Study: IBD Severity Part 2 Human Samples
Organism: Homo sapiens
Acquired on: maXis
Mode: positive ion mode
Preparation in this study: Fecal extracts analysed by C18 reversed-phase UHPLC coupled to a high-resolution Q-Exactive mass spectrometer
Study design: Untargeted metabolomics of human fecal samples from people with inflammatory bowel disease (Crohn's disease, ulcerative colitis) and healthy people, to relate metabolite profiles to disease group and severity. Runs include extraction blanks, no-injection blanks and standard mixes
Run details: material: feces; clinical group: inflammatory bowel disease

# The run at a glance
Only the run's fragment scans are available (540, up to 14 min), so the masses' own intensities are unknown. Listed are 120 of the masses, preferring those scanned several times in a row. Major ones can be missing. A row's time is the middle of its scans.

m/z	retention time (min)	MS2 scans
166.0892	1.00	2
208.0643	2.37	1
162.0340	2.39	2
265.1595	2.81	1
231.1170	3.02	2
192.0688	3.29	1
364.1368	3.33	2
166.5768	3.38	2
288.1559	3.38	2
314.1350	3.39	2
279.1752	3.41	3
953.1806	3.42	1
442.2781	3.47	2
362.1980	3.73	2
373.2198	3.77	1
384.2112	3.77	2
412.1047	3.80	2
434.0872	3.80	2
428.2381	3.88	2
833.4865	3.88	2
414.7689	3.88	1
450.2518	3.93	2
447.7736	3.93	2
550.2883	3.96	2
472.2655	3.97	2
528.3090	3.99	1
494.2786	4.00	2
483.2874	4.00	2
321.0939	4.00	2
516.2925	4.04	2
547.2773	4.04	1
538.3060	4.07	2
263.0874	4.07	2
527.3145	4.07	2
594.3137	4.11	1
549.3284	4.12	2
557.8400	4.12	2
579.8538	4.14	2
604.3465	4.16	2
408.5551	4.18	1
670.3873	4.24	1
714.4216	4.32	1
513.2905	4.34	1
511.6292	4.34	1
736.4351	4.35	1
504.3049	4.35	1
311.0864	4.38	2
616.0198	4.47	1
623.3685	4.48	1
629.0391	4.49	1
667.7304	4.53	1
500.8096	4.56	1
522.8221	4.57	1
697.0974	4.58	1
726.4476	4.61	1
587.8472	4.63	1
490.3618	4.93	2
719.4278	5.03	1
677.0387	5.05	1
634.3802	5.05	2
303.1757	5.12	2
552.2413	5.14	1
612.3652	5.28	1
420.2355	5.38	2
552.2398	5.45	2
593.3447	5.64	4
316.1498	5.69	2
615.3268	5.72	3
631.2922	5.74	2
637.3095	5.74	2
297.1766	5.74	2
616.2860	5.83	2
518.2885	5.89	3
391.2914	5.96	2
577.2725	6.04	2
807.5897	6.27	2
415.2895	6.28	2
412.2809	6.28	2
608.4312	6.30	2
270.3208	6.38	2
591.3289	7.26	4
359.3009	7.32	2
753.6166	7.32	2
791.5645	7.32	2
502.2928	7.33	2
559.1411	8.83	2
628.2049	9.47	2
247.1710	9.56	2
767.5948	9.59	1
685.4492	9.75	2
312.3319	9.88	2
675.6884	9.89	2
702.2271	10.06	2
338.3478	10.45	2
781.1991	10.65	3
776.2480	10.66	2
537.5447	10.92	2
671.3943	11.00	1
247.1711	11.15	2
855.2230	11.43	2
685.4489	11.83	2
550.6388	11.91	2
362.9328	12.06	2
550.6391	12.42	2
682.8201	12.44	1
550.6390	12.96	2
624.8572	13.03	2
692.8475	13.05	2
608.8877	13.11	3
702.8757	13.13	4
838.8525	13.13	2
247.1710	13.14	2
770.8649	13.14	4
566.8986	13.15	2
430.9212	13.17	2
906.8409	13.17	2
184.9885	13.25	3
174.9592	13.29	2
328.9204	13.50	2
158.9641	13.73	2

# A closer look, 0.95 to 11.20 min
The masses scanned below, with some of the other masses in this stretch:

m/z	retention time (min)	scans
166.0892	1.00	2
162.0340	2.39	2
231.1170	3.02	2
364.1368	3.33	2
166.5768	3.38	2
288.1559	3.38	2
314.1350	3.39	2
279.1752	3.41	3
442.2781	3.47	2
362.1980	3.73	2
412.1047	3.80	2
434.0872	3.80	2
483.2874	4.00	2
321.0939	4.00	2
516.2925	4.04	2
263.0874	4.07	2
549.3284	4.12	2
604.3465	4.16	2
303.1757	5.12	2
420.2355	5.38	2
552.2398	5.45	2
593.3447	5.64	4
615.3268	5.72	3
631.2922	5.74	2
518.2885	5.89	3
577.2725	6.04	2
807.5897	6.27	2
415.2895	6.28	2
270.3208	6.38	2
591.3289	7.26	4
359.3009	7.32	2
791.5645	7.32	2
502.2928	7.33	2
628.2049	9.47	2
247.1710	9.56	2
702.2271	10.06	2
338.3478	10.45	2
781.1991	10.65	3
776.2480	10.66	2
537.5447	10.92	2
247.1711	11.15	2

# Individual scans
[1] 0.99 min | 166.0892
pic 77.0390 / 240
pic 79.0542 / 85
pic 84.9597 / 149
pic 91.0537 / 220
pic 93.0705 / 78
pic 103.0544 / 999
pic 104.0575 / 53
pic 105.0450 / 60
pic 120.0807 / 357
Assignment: Likely Phenylalanine, NC(Cc1ccccc1)C(=O)O (C9H11NO2, [M+H]+). Confidence 0.88. Class: Carboxylic acids and derivatives.
Fragment ions: m/z 77.0390 C6H5+ phenyl; m/z 79.0542 C6H7+ (loss of C3H5NO2); m/z 91.0537 C7H7+ benzyl/tropylium; m/z 93.0705 C7H9+ (loss of C2H3NO2); m/z 103.0544 C8H7+ (loss of CH5NO2); m/z 120.0807 C8H10N+ phenylalanine immonium
Possible structures for C9H11NO2 [M+H]+ (probability): Phenylalanine, NC(Cc1ccccc1)C(=O)O, p=0.88; something else, p=0.12

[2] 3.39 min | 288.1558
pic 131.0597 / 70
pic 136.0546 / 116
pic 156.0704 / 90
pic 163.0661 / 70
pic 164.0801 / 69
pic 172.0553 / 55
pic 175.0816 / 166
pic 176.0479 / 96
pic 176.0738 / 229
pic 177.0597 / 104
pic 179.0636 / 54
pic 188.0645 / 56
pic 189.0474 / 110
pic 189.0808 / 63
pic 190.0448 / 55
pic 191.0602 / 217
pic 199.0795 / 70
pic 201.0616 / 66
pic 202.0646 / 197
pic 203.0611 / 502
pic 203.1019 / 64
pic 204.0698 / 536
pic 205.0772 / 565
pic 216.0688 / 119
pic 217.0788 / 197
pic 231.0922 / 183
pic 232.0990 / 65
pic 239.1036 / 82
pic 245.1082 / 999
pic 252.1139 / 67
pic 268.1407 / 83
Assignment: Reads as metal adduct ion. Confidence 0.70.

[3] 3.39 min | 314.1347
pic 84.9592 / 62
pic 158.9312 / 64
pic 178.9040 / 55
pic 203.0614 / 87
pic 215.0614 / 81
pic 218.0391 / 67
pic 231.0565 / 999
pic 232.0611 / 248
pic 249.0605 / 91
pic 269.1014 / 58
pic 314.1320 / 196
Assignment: Ion formula probably C17H17FN3O2+. This ion alone may not settle the call. Confidence 0.62.

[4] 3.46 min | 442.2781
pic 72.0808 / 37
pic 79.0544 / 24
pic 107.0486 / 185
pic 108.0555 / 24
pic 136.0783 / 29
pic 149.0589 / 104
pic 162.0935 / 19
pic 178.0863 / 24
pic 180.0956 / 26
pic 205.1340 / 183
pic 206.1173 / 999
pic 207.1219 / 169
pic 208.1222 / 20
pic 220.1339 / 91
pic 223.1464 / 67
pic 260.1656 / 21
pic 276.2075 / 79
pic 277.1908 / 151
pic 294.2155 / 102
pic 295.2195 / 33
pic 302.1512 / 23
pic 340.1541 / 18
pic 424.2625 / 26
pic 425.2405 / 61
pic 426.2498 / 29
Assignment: Ion C25H36N3O4+, likely [M+H]+ of C25H35N3O4; structure open. Confidence 0.86.
Fragment ions: m/z 107.0486 C7H7O+; m/z 149.0589 C9H9O2+; m/z 205.1340 C12H17N2O+; m/z 206.1173 C12H16NO2+; m/z 220.1339 C13H18NO2+; m/z 223.1464 C17H19+; m/z 276.2075 C16H26N3O+ (loss of C9H10O3); m/z 294.2155 C16H28N3O2+ (loss of C9H8O2); m/z 425.2405 C25H33N2O4+ (loss of NH3)
Possible structures for C25H35N3O4 [M+H]+ (probability): NCCCCN(CCCNC(=O)CCc1ccc(O)cc1)C(=O)CCc1ccc(O)cc1 (in silico), p=0.11; O=C(CCc1ccc(O)cc1)NCCCCNCCCNC(=O)CCc1ccc(O)cc1 (in silico), p=0.05; something else, p=0.84

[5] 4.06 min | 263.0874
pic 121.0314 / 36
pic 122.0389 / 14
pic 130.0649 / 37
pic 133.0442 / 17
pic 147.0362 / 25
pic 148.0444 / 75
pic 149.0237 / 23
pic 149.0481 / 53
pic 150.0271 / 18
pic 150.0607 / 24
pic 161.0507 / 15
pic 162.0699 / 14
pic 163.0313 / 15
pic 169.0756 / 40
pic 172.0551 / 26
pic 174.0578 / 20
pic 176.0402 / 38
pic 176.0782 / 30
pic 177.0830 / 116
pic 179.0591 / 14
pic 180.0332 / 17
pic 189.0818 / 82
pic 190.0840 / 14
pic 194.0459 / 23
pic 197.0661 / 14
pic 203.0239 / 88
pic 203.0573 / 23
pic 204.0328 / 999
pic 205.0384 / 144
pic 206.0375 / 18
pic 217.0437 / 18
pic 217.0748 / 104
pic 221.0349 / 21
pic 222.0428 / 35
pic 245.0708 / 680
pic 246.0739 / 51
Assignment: Ion C13H12FN2O3+, likely [M+H]+ of C13H11FN2O3; structure open. Confidence 0.84. Class: Quinolines and derivatives.
Fragment ions: m/z 177.0830 C10H10FN2+ (loss of C3H2O3); m/z 189.0818 C11H10FN2+ (loss of C2H2O3); m/z 217.0748 C12H10FN2O+ (loss of CH2O2); m/z 245.0708 C13H10FN2O2+ (loss of H2O)
Possible structures for C13H11FN2O3 [M+H]+ (probability): Nc1cc2c(cc1F)c(=O)c(C(=O)O)cn2C1CC1, p=0.41; Nc1c(F)ccc2c1c(=O)c(C(=O)O)cn2C1CC1, p=0.03; something else, p=0.56

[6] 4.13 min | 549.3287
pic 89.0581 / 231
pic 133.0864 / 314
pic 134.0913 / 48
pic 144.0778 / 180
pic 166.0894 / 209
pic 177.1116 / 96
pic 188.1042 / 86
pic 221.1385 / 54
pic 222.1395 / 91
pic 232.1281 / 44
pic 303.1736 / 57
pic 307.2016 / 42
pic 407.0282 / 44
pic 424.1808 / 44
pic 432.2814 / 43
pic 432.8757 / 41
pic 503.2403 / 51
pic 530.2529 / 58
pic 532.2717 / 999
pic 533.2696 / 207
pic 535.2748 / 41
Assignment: Ion formula probably C27H49O11+. Some main peaks are unassigned, so the spectrum may be mixed.

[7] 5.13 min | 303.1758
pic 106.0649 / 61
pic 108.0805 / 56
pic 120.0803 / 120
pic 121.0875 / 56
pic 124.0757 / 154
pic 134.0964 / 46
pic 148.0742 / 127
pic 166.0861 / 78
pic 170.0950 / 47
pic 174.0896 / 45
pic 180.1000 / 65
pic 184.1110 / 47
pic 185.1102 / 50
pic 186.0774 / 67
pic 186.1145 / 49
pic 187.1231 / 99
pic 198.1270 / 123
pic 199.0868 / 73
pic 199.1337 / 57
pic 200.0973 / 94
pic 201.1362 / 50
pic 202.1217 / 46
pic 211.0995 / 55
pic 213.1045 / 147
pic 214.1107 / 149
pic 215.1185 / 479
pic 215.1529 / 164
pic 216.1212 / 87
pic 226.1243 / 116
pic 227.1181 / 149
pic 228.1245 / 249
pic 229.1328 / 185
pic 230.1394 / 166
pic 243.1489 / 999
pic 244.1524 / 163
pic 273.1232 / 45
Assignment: Tentatively CCC1=C(C)C(=O)NC1=Cc1[nH]c(C)c(CCC(=O)O)c1C or a related isomer (C17H22N2O3, [M+H]+). Confidence 0.51. Class: Tetrapyrroles and derivatives.
Fragment ions: m/z 106.0649 C7H8N+ (loss of C10H15NO3); m/z 108.0805 C7H10N+ (loss of C10H13NO3); m/z 120.0803 C8H10N+ (loss of C9H13NO3); m/z 124.0757 C7H10NO+ (loss of C10H13NO2); m/z 134.0964 C9H12N+ (loss of C8H11NO3); m/z 148.0742 C9H10NO+ (loss of C8H13NO2); m/z 170.0950 C12H12N+ (loss of C5H11NO3); m/z 174.0896 C11H12NO+ (loss of C6H11NO2); m/z 180.1000 C10H14NO2+ (loss of C7H9NO); m/z 184.1110 C13H14N+ (loss of C4H9NO3); m/z 187.1231 C12H15N2+ (loss of C5H8O3); m/z 198.1270 C14H16N+ (loss of C3H7NO3); m/z 199.0868 C12H11N2O+ (loss of C5H12O2); m/z 199.1337 C11H19O3+ (loss of C6H4N2); m/z 201.1362 C13H17N2+ (loss of C4H6O3); m/z 202.1217 C13H16NO+ (loss of C4H7NO2); m/z 215.1185 C13H15N2O+ (loss of C4H8O2); m/z 215.1529 C14H19N2+ (loss of C3H4O3); m/z 227.1181 C14H15N2O+ (loss of C3H8O2); m/z 229.1328 C14H17N2O+ (loss of C3H6O2); m/z 243.1489 C15H19N2O+ (loss of C2H4O2); m/z 273.1232 C15H17N2O3+ (loss of C2H6)
Possible structures for C17H22N2O3 [M+H]+ (probability): CCC1=C(C)C(=O)NC1=Cc1[nH]c(C)c(CCC(=O)O)c1C, p=0.20; CCC1=C(CC)C(=Cc2[nH]cc(CCC(=O)O)c2C)NC1=O, p=0.04; CCC1=C(C)C(=O)NC1=Cc1cc(C)c(CCCC(=O)O)[nH]1, p=0.03; something else, p=0.73

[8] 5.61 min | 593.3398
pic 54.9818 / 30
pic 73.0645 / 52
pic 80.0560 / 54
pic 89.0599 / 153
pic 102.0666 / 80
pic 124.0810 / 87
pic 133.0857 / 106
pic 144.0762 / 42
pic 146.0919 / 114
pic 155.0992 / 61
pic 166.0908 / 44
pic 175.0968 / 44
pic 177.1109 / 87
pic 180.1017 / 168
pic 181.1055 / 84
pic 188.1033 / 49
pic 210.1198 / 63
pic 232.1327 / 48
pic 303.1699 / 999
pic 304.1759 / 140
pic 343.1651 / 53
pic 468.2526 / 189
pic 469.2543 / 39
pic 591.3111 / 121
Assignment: Ion C33H45N4O6+, likely [M+H]+ of C33H44N4O6; structure open. A better scan would help confirm this. Confidence 0.83.
Fragment ions: m/z 73.0645 C4H9O+; m/z 102.0666 C3H8N3O+; m/z 146.0919 C5H12N3O2+; m/z 180.1017 C10H14NO2+; m/z 232.1327 C14H18NO2+; m/z 468.2526 C31H34NO3+
Possible structures for C33H44N4O6 [M+H]+ (probability): Urobilinogen, CCC1=C(C)C(Cc2[nH]c(Cc3[nH]c(CC4NC(=O)C(C)=C4CC)c(C)c3CCC(=O)O)c(CCC(=O)O)c2C)NC1=O, p=0.46; CCC1=C(C)C(Cc2[nH]c(Cc3[nH]c(CC4NC(=O)C(CC)=C4C)c(C)c3CCC(=O)O)c(CCC(=O)O)c2C)NC1=O, p=0.06; something else, p=0.48

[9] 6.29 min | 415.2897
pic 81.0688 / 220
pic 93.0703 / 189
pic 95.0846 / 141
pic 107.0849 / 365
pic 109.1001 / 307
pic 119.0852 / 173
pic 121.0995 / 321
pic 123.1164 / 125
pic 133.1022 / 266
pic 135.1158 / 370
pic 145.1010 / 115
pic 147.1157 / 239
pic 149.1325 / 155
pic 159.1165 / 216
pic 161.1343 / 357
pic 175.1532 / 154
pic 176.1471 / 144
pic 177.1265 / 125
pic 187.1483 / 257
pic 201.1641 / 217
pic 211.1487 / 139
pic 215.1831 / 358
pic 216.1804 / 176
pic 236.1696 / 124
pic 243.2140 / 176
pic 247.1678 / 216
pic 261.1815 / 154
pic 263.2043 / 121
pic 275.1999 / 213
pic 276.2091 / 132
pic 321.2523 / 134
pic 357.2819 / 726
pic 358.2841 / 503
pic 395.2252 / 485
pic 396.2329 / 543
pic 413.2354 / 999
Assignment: Ion formula probably C26H39O4+. Possibly formed in the source. Confidence 0.74.
Fragment ions: m/z 81.0688 C6H9+; m/z 93.0703 C7H9+; m/z 95.0846 C7H11+; m/z 107.0849 C8H11+; m/z 109.1001 C8H13+; m/z 119.0852 C9H11+; m/z 121.0995 C9H13+; m/z 123.1164 C9H15+; m/z 135.1158 C10H15+; m/z 145.1010 C11H13+; m/z 147.1157 C11H15+; m/z 149.1325 C11H17+; m/z 159.1165 C12H15+; m/z 177.1265 C12H17O+; m/z 187.1483 C14H19+; m/z 201.1641 C15H21+; m/z 211.1487 C16H19+; m/z 247.1678 C16H23O2+ (loss of C10H16O2); m/z 261.1815 C17H25O2+ (loss of C9H14O2); m/z 275.1999 C18H27O2+ (loss of C8H12O2); m/z 321.2523 C24H33+ (loss of C2H6O4)

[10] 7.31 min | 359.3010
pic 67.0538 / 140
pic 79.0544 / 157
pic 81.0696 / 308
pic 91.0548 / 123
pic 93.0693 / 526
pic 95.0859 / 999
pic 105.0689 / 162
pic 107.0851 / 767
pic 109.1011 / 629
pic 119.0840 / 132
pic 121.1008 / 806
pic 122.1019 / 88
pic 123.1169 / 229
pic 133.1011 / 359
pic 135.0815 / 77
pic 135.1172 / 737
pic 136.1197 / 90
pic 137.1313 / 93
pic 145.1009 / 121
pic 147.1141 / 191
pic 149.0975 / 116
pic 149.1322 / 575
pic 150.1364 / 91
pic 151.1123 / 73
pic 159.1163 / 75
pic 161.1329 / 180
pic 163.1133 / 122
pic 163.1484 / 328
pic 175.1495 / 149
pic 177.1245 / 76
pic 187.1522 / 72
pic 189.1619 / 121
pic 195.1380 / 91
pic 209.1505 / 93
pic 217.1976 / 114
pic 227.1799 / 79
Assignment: Ion formula probably C24H39O2+. Confidence 0.80.
Fragment ions: m/z 67.0538 C5H7+; m/z 79.0544 C6H7+; m/z 81.0696 C6H9+; m/z 91.0548 C7H7+; m/z 93.0693 C7H9+; m/z 95.0859 C7H11+; m/z 105.0689 C8H9+; m/z 107.0851 C8H11+; m/z 109.1011 C8H13+; m/z 119.0840 C9H11+; m/z 121.1008 C9H13+; m/z 123.1169 C9H15+; m/z 135.0815 C9H11O+; m/z 135.1172 C10H15+; m/z 137.1313 C10H17+; m/z 145.1009 C11H13+; m/z 147.1141 C11H15+; m/z 149.1322 C11H17+; m/z 151.1123 C10H15O+; m/z 159.1163 C12H15+; m/z 161.1329 C12H17+ (loss of C12H22O2); m/z 163.1484 C12H19+ (loss of C12H20O2); m/z 189.1619 C14H21+ (loss of C10H18O2); m/z 195.1380 C12H19O2+ (loss of C12H20); m/z 209.1505 C13H21O2+ (loss of C11H18); m/z 227.1799 C17H23+ (loss of C7H16O2)

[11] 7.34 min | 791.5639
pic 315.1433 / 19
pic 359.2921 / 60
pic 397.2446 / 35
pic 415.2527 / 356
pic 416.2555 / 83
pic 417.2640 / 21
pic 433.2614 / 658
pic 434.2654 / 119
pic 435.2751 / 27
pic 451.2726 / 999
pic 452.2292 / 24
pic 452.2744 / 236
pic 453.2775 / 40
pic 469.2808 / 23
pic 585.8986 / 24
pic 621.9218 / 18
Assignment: The ion is C48H80KO6+. This ion alone may not settle the call. Some main peaks are unassigned, so the spectrum may be mixed.

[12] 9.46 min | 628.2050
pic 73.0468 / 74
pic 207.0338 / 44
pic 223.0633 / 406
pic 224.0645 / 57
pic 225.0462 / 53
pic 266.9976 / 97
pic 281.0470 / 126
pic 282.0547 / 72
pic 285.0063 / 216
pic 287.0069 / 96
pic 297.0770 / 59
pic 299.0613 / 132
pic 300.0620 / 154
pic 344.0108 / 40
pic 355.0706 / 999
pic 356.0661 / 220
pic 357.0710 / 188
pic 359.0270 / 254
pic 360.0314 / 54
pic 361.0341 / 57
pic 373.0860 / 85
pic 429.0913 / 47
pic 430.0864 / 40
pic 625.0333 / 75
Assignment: Reads as siloxane background ion. A better scan would help confirm this. Confidence 0.91.

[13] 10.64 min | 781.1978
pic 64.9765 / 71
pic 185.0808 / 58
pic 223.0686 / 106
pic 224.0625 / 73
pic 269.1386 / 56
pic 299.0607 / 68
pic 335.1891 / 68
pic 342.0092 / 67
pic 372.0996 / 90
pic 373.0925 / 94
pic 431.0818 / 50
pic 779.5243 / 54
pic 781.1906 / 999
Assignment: Reads as siloxane background ion. A better scan would help confirm this. Confidence 0.93.

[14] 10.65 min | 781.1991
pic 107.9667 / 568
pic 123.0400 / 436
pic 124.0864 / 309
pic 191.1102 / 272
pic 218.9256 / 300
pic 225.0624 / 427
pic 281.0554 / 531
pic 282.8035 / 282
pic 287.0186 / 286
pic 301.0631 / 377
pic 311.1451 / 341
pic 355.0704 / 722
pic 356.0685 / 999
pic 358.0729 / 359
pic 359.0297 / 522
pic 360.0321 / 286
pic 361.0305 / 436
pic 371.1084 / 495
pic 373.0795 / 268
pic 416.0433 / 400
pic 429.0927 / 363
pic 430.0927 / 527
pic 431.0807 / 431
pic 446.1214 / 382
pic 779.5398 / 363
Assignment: Reads as siloxane background ion. A better scan would help confirm this. Confidence 0.93.

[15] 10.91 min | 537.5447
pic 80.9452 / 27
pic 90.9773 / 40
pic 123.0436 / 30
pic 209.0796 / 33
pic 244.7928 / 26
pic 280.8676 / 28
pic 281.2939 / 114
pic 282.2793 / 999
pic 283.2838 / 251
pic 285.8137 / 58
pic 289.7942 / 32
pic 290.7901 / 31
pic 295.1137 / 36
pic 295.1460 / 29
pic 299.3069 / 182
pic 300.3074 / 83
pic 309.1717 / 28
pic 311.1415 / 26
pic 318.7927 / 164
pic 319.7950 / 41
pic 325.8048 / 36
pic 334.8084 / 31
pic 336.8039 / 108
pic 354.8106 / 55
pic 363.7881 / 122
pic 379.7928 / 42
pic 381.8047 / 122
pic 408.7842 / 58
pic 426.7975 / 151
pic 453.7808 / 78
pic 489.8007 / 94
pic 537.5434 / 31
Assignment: Tentatively N-[2-(hexadecanoylamino)ethyl]hexadecanamide, CCCCCCCCCCCCCCCC(=O)NCCNC(=O)CCCCCCCCCCCCCCC or a related isomer (C34H68N2O2, [M+H]+). Confidence 0.64.
Fragment ions: m/z 281.2939 C18H37N2+; m/z 282.2793 C18H36NO+; m/z 299.3069 C18H39N2O+

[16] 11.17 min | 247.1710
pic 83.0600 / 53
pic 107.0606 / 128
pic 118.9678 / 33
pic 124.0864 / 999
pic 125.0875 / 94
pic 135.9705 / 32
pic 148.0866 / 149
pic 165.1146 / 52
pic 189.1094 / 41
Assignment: Ion formula probably C16H23O2+. Confidence 0.54.

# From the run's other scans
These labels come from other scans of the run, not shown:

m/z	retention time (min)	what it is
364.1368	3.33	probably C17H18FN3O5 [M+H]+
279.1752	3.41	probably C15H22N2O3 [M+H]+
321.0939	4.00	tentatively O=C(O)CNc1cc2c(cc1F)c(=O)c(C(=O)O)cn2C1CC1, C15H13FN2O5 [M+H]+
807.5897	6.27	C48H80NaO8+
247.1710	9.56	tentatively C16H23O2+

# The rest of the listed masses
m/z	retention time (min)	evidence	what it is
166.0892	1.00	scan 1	likely Phenylalanine, C9H11NO2 [M+H]+
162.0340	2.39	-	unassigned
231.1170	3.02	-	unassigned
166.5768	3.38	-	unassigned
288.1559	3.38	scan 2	probably a metal adduct ion
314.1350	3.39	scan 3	tentatively C17H17FN3O2+
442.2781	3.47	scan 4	probably C25H35N3O4 [M+H]+
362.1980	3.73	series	probably an ethoxylated polymer, one of a series 44.026 Da apart in neutral mass
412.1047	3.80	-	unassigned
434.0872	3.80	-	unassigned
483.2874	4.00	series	probably an ethoxylated polymer, one of a series 44.026 Da apart in neutral mass
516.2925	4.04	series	probably an ethoxylated polymer, one of a series 44.026 Da apart in neutral mass
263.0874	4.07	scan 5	probably C13H11FN2O3 [M+H]+
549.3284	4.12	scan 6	tentatively C27H49O11+ (the spectrum may be mixed), in a PEG-type series, so probably a contaminant
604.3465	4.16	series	probably an ethoxylated polymer, one of a series 44.026 Da apart in neutral mass
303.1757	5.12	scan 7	tentatively CCC1=C(C)C(=O)NC1=Cc1[nH]c(C)c(CCC(=O)O)c1C or an isomer, C17H22N2O3 [M+H]+
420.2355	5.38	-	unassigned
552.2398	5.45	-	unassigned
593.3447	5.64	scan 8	probably C33H44N4O6 [M+H]+
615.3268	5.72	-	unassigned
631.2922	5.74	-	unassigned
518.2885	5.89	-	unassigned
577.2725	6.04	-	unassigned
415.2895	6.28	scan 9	tentatively C26H39O4+
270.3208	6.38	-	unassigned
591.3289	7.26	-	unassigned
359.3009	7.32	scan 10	tentatively C24H39O2+
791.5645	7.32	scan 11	probably C48H80KO6+ (the spectrum may be mixed)
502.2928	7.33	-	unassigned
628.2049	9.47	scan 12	probably a siloxane background ion
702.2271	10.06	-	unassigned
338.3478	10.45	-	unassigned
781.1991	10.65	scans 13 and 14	probably a siloxane background ion
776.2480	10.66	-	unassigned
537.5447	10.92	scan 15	tentatively N-[2-(hexadecanoylamino)ethyl]hexadecanamide or an isomer, C34H68N2O2 [M+H]+, usually a lab contaminant
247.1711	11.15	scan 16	tentatively C16H23O2+